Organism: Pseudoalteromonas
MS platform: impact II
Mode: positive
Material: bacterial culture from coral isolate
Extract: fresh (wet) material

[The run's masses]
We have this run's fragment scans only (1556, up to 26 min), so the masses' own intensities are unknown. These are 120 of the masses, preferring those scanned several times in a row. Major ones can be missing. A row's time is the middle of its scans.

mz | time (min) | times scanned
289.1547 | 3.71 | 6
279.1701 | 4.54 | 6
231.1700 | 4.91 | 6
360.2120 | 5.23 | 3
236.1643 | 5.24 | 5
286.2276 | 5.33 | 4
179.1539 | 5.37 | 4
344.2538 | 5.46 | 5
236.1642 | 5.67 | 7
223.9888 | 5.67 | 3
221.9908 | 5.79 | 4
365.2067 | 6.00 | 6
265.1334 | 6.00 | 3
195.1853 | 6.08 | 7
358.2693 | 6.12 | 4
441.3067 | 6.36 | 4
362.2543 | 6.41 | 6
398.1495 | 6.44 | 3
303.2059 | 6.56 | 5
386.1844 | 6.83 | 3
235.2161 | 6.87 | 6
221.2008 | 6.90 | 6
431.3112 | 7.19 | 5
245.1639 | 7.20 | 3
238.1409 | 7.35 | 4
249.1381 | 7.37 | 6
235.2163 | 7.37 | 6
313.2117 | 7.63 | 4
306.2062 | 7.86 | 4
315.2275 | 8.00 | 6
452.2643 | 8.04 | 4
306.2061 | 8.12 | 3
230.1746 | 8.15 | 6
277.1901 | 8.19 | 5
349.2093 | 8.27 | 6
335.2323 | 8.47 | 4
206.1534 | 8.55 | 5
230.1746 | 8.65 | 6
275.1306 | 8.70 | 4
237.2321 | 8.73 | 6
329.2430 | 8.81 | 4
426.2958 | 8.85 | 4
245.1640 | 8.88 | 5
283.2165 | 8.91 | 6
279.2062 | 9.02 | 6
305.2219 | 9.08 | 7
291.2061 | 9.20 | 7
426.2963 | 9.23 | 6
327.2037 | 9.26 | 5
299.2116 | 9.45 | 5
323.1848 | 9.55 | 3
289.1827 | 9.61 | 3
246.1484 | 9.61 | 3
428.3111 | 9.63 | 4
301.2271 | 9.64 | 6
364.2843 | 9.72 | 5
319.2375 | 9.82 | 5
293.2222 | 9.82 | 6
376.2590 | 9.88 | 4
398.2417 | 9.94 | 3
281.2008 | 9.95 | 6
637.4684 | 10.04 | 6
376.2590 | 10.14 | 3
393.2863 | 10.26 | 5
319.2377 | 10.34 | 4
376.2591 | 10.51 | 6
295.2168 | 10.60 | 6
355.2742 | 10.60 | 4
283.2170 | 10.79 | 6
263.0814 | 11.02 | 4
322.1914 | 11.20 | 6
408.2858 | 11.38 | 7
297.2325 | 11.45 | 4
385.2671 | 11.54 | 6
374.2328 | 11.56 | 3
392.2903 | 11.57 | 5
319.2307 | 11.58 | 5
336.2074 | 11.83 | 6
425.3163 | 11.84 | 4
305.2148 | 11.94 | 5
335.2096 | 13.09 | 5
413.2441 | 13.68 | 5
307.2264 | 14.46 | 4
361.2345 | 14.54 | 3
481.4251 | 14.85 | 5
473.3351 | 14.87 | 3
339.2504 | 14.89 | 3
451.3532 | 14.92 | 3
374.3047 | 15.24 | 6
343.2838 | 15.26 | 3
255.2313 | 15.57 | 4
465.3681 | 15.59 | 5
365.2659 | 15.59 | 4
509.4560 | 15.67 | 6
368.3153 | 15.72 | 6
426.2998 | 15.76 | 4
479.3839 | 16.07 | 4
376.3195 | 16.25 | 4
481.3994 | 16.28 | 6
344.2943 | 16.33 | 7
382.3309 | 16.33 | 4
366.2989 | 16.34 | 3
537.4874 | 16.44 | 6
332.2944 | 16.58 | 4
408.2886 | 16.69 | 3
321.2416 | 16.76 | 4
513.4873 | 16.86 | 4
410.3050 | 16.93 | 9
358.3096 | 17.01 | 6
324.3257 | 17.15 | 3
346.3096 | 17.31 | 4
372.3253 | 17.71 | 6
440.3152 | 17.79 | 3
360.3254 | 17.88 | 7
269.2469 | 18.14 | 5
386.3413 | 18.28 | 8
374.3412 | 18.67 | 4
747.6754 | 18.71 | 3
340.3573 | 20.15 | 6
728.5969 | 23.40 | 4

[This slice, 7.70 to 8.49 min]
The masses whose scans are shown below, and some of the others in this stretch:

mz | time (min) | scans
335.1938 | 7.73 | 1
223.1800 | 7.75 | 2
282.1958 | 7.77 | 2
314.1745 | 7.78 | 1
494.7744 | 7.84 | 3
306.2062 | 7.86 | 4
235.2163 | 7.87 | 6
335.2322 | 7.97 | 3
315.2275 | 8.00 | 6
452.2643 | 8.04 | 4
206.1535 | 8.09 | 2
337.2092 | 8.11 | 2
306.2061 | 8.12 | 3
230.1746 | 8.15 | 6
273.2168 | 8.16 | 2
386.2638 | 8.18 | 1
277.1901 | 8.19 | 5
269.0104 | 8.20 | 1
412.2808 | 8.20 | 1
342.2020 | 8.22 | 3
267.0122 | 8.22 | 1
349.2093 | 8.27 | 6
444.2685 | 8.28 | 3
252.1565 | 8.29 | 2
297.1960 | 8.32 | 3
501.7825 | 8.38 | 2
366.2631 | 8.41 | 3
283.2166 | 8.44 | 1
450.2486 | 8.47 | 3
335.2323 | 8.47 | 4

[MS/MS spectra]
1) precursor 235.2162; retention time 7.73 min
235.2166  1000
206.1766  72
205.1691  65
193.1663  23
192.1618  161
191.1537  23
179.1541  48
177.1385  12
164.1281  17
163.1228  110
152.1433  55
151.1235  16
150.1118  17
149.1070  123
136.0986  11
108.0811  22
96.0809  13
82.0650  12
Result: C15H27N2+; most likely C15H26N2 as [M+H]+. No structure assigned.
Annotated peaks:
82.0650: C5H8N+
96.0809: C6H10N+
108.0811: C7H10N+
149.1070: C9H13N2+
151.1235: C9H15N2+
152.1433: C10H18N+
163.1228: C10H15N2+
177.1385: C11H17N2+
179.1541: C11H19N2+
191.1537: C12H19N2+
192.1618: C12H20N2+•
205.1691: C13H21N2+
206.1766: C13H22N2+•
235.2166: C15H27N2+ precursor

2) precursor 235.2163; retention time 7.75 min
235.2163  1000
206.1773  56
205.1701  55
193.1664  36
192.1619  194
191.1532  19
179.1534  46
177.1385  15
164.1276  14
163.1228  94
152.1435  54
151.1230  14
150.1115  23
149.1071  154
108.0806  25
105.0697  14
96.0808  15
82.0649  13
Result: C15H27N2+; most likely C15H26N2 as [M+H]+. No structure assigned.
Annotated peaks:
82.0649: C5H8N+
96.0808: C6H10N+
105.0697: C8H9+
108.0806: C7H10N+
149.1071: C9H13N2+
151.1230: C9H15N2+
152.1435: C10H18N+
163.1228: C10H15N2+
177.1385: C11H17N2+
179.1534: C11H19N2+
191.1532: C12H19N2+
192.1619: C12H20N2+•
205.1701: C13H21N2+
206.1773: C13H22N2+•
235.2163: C15H27N2+ precursor

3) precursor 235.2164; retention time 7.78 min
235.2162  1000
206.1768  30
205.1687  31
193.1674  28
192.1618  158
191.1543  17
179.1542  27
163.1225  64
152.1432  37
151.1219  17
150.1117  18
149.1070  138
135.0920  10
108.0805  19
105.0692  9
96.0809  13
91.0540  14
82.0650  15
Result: C15H27N2+; most likely C15H26N2 as [M+H]+. No structure assigned.
Annotated peaks:
82.0650: C5H8N+
91.0540: C7H7+
96.0809: C6H10N+
105.0692: C8H9+
108.0805: C7H10N+
135.0920: C8H11N2+
149.1070: C9H13N2+
151.1219: C9H15N2+
152.1432: C10H18N+
163.1225: C10H15N2+
179.1542: C11H19N2+
191.1543: C12H19N2+
192.1618: C12H20N2+•
205.1687: C13H21N2+
206.1768: C13H22N2+•
235.2162: C15H27N2+ precursor

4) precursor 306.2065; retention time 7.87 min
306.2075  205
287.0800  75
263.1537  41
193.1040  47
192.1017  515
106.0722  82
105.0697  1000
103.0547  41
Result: C18H28NO3+; most likely C18H27NO3 as [M+H]+. No structure assigned. Likely class: Carboxylic acids and derivatives.
Annotated peaks:
103.0547: C8H7+
105.0697: C8H9+
192.1017: C11H14NO2+
306.2075: C18H28NO3+ precursor

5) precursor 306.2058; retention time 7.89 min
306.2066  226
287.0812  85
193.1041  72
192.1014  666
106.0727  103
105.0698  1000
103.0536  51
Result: C18H28NO3+; most likely C18H27NO3 as [M+H]+. No structure assigned. Likely class: Carboxylic acids and derivatives.
Annotated peaks:
103.0536: C8H7+
105.0698: C8H9+
192.1014: C11H14NO2+
306.2066: C18H28NO3+ precursor

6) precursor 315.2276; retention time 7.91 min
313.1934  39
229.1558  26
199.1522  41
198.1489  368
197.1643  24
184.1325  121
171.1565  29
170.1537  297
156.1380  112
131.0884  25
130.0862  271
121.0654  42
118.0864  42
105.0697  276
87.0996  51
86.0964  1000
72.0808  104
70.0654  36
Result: C16H31N2O4+; most likely C16H30N2O4 as [M+H]+. No structure assigned.
Annotated peaks:
72.0808: C4H10N+
86.0964: C5H12N+
105.0697: C8H9+
118.0864: C5H12NO2+
121.0654: C8H9O+
130.0862: C6H12NO2+
156.1380: C9H18NO+
170.1537: C10H20NO+
184.1325: C10H18NO2+
198.1489: C11H20NO2+

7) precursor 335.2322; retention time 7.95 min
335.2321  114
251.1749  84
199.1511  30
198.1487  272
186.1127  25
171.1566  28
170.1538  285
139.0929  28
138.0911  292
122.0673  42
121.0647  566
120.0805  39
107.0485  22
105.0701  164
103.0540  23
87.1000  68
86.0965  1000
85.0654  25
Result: C19H31N2O3+; most likely C19H30N2O3 as [M+H]+. No structure assigned.
Annotated peaks:
86.0965: C5H12N+
105.0701: C8H9+
121.0647: C8H9O+
138.0911: C8H12NO+
170.1538: C10H20NO+
198.1487: C11H20NO2+
251.1749: C14H23N2O2+
335.2321: C19H31N2O3+ precursor

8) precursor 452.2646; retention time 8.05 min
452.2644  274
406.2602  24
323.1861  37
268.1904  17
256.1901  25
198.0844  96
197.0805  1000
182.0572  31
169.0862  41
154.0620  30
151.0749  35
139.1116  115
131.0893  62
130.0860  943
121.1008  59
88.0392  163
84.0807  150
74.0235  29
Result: Candidate ion formulas, none certain: C24H38NO7+ 0.66. Assuming C24H38NO7+: fragment formulas: 197.0805 C10H13O4+, 169.0862 C9H13O3+, 139.1116 C9H15O+, 130.0860 C6H12NO2+, 121.1008 C9H13+, 88.0392 C3H6NO2+, 84.0807 C5H10N+.

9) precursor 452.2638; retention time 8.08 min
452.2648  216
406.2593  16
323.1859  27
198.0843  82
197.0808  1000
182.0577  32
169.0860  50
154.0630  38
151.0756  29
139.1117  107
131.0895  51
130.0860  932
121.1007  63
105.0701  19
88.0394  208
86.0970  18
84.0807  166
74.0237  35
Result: The ion is best explained as C24H38NO7+.
Annotated peaks:
84.0807: C5H10N+
88.0394: C3H6NO2+
121.1007: C9H13+
130.0860: C6H12NO2+
139.1117: C9H15O+
169.0860: C9H13O3+
197.0808: C10H13O4+
452.2648: C24H38NO7+ precursor

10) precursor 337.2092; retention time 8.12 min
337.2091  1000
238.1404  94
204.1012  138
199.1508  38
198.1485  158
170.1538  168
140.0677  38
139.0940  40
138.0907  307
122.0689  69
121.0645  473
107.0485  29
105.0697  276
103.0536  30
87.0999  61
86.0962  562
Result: C16H30N2NaO4+; most likely C16H30N2O4 as [M+Na]+. No structure assigned. This ion alone may not settle the call.
Annotated peaks:
86.0962: C5H12N+
103.0536: C8H7+
105.0697: C8H9+
107.0485: C7H7O+
121.0645: C8H9O+
138.0907: C8H12NO+
140.0677: C5H11NNaO2+
170.1538: C10H20NO+
198.1485: C11H20NO2+
238.1404: C11H21NNaO3+
337.2091: C16H30N2NaO4+ precursor

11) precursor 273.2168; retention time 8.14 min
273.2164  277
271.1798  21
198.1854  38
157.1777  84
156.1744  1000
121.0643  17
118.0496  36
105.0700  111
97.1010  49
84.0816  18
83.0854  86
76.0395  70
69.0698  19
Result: C14H29N2O3+; most likely C14H28N2O3 as [M+H]+. No structure assigned. Likely class: Carboxylic acids and derivatives.
Annotated peaks:
76.0395: C2H6NO2+
83.0854: C6H11+
97.1010: C7H13+
105.0700: C8H9+
156.1744: C10H22N+
273.2164: C14H29N2O3+ precursor
Chance of each structure for C14H28N2O3 [M+H]+:
CCCCCCCCCC(N)CC(=O)NCC(=O)O (in silico): 0.21
not listed: 0.79

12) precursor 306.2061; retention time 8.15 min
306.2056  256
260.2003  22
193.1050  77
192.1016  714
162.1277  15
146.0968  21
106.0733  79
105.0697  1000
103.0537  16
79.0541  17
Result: C18H28NO3+; most likely C18H27NO3 as [M+H]+. No structure assigned. Likely class: Carboxylic acids and derivatives.
Annotated peaks:
105.0697: C8H9+
192.1016: C11H14NO2+
306.2056: C18H28NO3+ precursor

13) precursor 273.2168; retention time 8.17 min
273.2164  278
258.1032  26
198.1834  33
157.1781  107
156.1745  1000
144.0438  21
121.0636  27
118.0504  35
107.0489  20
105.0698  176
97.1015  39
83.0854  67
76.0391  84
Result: C14H29N2O3+; most likely C14H28N2O3 as [M+H]+. No structure assigned. Likely class: Carboxylic acids and derivatives.
Annotated peaks:
76.0391: C2H6NO2+
83.0854: C6H11+
105.0698: C8H9+
156.1745: C10H22N+
273.2164: C14H29N2O3+ precursor
Chance of each structure for C14H28N2O3 [M+H]+:
CCCCCCCCCC(N)CC(=O)NCC(=O)O (in silico): 0.21
not listed: 0.79

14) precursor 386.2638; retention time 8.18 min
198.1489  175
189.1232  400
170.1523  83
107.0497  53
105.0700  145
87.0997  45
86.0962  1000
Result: Best ion formula, uncertain: C19H36N3O5+.
Annotated peaks:
86.0962: C5H12N+
105.0700: C8H9+
107.0497: C7H7O+
189.1232: C8H17N2O3+
198.1489: C11H20NO2+
Chance of each structure for C19H35N3O5 [M+H]+:
CCC(C)C(=O)NC(C(=O)NC(C(=O)NCC(=O)O)C(C)CC)C(C)CC (in silico): 0.09
CCC(C)C(=O)NC(C(=O)NCC(=O)NC(C(=O)O)C(C)CC)C(C)CC (in silico): 0.04
not listed: 0.87

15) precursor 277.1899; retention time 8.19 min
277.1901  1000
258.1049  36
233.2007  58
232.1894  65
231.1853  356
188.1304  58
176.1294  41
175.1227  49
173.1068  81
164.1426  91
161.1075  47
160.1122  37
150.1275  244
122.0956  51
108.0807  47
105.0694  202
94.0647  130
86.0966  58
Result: C16H25N2O2+; most likely C16H24N2O2 as [M+H]+. No structure assigned.
Annotated peaks:
86.0966: C5H12N+
94.0647: C6H8N+
105.0694: C8H9+
108.0807: C7H10N+
122.0956: C8H12N+
150.1275: C10H16N+
160.1122: C11H14N+
161.1075: C10H13N2+
164.1426: C11H18N+
173.1068: C11H13N2+
175.1227: C11H15N2+
188.1304: C12H16N2+•
231.1853: C15H23N2+
233.2007: C15H25N2+
277.1901: C16H25N2O2+ precursor
Chance of each structure for C16H24N2O2 [M+H]+:
O=C(O)C1CCCC2C3CC(CN12)C1=CCCCN1C3 (in silico): 0.08
Cn1ccc2c1CC1(C(=O)O)CCCN1C2C(C)(C)C: 0.06
not listed: 0.86

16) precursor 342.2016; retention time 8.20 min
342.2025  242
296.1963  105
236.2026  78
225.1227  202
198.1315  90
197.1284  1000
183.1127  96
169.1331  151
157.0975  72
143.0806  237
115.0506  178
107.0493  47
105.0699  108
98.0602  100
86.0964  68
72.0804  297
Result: C16H28N3O5+; most likely C16H27N3O5 as [M+H]+. No structure assigned.
Annotated peaks:
72.0804: C4H10N+
86.0964: C5H12N+
98.0602: C5H8NO+
105.0699: C8H9+
107.0493: C7H7O+
115.0506: C4H7N2O2+
143.0806: C6H11N2O2+
157.0975: C7H13N2O2+
169.1331: C9H17N2O+
183.1127: C9H15N2O2+
197.1284: C10H17N2O2+
225.1227: C11H17N2O3+
296.1963: C15H26N3O3+
342.2025: C16H28N3O5+ precursor

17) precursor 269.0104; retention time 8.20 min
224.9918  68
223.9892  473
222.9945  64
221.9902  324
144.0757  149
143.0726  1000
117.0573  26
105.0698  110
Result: Losses from the precursor: CH3NO to 223.9892.

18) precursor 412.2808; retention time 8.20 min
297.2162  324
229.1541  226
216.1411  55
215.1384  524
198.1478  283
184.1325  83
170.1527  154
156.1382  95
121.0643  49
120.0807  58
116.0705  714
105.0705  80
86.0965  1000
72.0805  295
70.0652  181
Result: C21H38N3O5+; most likely C21H37N3O5 as [M+H]+. No structure assigned. Likely class: Carboxylic acids and derivatives.
Annotated peaks:
70.0652: C4H8N+
72.0805: C4H10N+
86.0965: C5H12N+
105.0705: C8H9+
116.0705: C5H10NO2+
120.0807: C8H10N+
121.0643: C8H9O+
156.1382: C9H18NO+
184.1325: C10H18NO2+
198.1478: C11H20NO2+
215.1384: C10H19N2O3+
229.1541: C11H21N2O3+
297.2162: C16H29N2O3+

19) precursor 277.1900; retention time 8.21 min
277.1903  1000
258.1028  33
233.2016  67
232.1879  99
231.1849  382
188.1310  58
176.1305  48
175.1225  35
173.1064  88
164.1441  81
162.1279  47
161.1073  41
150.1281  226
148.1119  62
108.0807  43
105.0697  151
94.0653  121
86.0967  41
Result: C16H25N2O2+; most likely C16H24N2O2 as [M+H]+. No structure assigned.
Annotated peaks:
86.0967: C5H12N+
94.0653: C6H8N+
105.0697: C8H9+
108.0807: C7H10N+
148.1119: C10H14N+
150.1281: C10H16N+
161.1073: C10H13N2+
162.1279: C11H16N+
164.1441: C11H18N+
173.1064: C11H13N2+
175.1225: C11H15N2+
176.1305: C11H16N2+•
188.1310: C12H16N2+•
231.1849: C15H23N2+
233.2016: C15H25N2+
277.1903: C16H25N2O2+ precursor
Chance of each structure for C16H24N2O2 [M+H]+:
O=C(O)C1CCCC2C3CC(CN12)C1=CCCCN1C3 (in silico): 0.08
Cn1ccc2c1CC1(C(=O)O)CCCN1C2C(C)(C)C: 0.06
not listed: 0.86

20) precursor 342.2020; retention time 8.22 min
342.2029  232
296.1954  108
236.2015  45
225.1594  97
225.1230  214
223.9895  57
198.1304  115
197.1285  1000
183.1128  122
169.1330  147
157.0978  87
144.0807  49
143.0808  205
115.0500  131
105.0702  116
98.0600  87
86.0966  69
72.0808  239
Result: C16H28N3O5+; most likely C16H27N3O5 as [M+H]+. No structure assigned.
Annotated peaks:
72.0808: C4H10N+
86.0966: C5H12N+
98.0600: C5H8NO+
105.0702: C8H9+
115.0500: C4H7N2O2+
143.0808: C6H11N2O2+
144.0807: C10H10N+
157.0978: C7H13N2O2+
169.1330: C9H17N2O+
183.1128: C9H15N2O2+
197.1285: C10H17N2O2+
225.1230: C11H17N2O3+
225.1594: C12H21N2O2+
236.2015: C15H26NO+
296.1954: C15H26N3O3+
342.2029: C16H28N3O5+ precursor

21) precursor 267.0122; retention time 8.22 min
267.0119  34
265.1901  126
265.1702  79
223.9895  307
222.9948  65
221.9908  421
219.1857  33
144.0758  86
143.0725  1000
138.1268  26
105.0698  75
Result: C11H12BrN2O+; most likely C11H11BrN2O as [M+H]+. No structure assigned. Likely class: Indoles and derivatives.
Annotated peaks:
105.0698: C8H9+
143.0725: C10H9N+•
221.9908: C10H9BrN+
267.0119: C11H12BrN2O+ precursor

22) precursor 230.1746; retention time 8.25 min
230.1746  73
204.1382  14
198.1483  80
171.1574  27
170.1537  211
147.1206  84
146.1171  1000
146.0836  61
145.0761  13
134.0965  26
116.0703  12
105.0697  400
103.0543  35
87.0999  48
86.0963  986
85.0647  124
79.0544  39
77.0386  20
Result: C12H24NO3+; most likely C12H23NO3 as [M+H]+. No structure assigned. Likely class: Carboxylic acids and derivatives.
Annotated peaks:
85.0647: C5H9O+
86.0963: C5H12N+
105.0697: C8H9+
146.1171: C7H16NO2+
170.1537: C10H20NO+
198.1483: C11H20NO2+
230.1746: C12H24NO3+ precursor
Chance of each structure for C12H23NO3 [M+H]+:
methyl 4-methyl-2-(pentanoylamino)pentanoate, CCCCC(=O)NC(CC(C)C)C(=O)OC: 0.10
not listed: 0.90

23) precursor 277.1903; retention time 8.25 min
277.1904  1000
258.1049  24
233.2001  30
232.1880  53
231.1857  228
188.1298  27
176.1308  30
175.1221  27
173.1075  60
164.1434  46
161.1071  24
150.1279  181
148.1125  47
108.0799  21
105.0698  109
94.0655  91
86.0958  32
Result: C16H25N2O2+; most likely C16H24N2O2 as [M+H]+. No structure assigned.
Annotated peaks:
86.0958: C5H12N+
94.0655: C6H8N+
105.0698: C8H9+
108.0799: C7H10N+
148.1125: C10H14N+
150.1279: C10H16N+
161.1071: C10H13N2+
164.1434: C11H18N+
173.1075: C11H13N2+
175.1221: C11H15N2+
176.1308: C11H16N2+•
188.1298: C12H16N2+•
231.1857: C15H23N2+
233.2001: C15H25N2+
277.1904: C16H25N2O2+ precursor
Chance of each structure for C16H24N2O2 [M+H]+:
O=C(O)C1CCCC2C3CC(CN12)C1=CCCCN1C3 (in silico): 0.08
Cn1ccc2c1CC1(C(=O)O)CCCN1C2C(C)(C)C: 0.06
not listed: 0.86

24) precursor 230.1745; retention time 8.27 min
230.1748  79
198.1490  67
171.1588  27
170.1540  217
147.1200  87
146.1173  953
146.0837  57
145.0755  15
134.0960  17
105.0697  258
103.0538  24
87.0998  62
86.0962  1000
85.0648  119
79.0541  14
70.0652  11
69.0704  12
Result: C12H24NO3+; most likely C12H23NO3 as [M+H]+. No structure assigned. Likely class: Carboxylic acids and derivatives.
Annotated peaks:
85.0648: C5H9O+
86.0962: C5H12N+
105.0697: C8H9+
146.1173: C7H16NO2+
170.1540: C10H20NO+
198.1490: C11H20NO2+
230.1748: C12H24NO3+ precursor
Chance of each structure for C12H23NO3 [M+H]+:
methyl 4-methyl-2-(pentanoylamino)pentanoate, CCCCC(=O)NC(CC(C)C)C(=O)OC: 0.10
not listed: 0.90

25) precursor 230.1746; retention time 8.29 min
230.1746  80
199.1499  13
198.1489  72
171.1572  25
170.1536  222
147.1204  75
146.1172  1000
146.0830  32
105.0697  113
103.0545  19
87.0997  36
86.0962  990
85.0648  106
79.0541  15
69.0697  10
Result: C12H24NO3+; most likely C12H23NO3 as [M+H]+. No structure assigned. Likely class: Carboxylic acids and derivatives.
Annotated peaks:
85.0648: C5H9O+
86.0962: C5H12N+
105.0697: C8H9+
146.1172: C7H16NO2+
170.1536: C10H20NO+
198.1489: C11H20NO2+
230.1746: C12H24NO3+ precursor
Chance of each structure for C12H23NO3 [M+H]+:
methyl 4-methyl-2-(pentanoylamino)pentanoate, CCCCC(=O)NC(CC(C)C)C(=O)OC: 0.10
not listed: 0.90

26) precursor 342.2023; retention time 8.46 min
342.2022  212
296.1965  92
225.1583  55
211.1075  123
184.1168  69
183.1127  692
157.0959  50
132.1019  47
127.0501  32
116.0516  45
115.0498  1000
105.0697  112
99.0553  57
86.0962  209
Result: Formula only (level 4): C16H27N3O5, [M+H]+.
Annotated peaks:
86.0962: C5H12N+
99.0553: C4H7N2O+
105.0697: C8H9+
115.0498: C4H7N2O2+
132.1019: C6H14NO2+
183.1127: C9H15N2O2+
211.1075: C10H15N2O3+
296.1965: C15H26N3O3+
342.2022: C16H28N3O5+ precursor

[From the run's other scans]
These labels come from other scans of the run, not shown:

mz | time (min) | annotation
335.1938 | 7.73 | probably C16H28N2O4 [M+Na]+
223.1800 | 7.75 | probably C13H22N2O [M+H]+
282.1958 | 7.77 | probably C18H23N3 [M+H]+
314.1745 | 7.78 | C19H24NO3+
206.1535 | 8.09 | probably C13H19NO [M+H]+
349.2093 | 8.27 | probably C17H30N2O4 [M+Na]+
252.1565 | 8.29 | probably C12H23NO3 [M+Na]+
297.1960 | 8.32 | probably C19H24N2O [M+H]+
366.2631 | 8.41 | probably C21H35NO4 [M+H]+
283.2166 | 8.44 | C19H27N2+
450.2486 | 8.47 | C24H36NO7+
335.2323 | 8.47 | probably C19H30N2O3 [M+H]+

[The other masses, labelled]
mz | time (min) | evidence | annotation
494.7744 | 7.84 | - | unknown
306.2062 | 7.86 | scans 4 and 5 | probably C18H27NO3 [M+H]+
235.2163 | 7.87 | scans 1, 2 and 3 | probably C15H26N2 [M+H]+
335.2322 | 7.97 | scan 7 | probably C19H30N2O3 [M+H]+
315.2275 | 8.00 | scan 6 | probably C16H30N2O4 [M+H]+
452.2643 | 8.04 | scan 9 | C24H38NO7+
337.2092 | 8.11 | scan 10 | probably C16H30N2O4 [M+Na]+
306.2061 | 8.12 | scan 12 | probably C18H27NO3 [M+H]+
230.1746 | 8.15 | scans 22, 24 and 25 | probably C12H23NO3 [M+H]+
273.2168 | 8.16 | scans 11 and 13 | probably C14H28N2O3 [M+H]+
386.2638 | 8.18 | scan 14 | tentatively C19H36N3O5+
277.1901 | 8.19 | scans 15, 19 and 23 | probably C16H24N2O2 [M+H]+
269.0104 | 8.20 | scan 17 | unknown
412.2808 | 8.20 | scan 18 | probably C21H37N3O5 [M+H]+
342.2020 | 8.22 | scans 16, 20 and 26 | probably C16H27N3O5 [M+H]+
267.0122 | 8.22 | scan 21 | probably C11H11BrN2O [M+H]+
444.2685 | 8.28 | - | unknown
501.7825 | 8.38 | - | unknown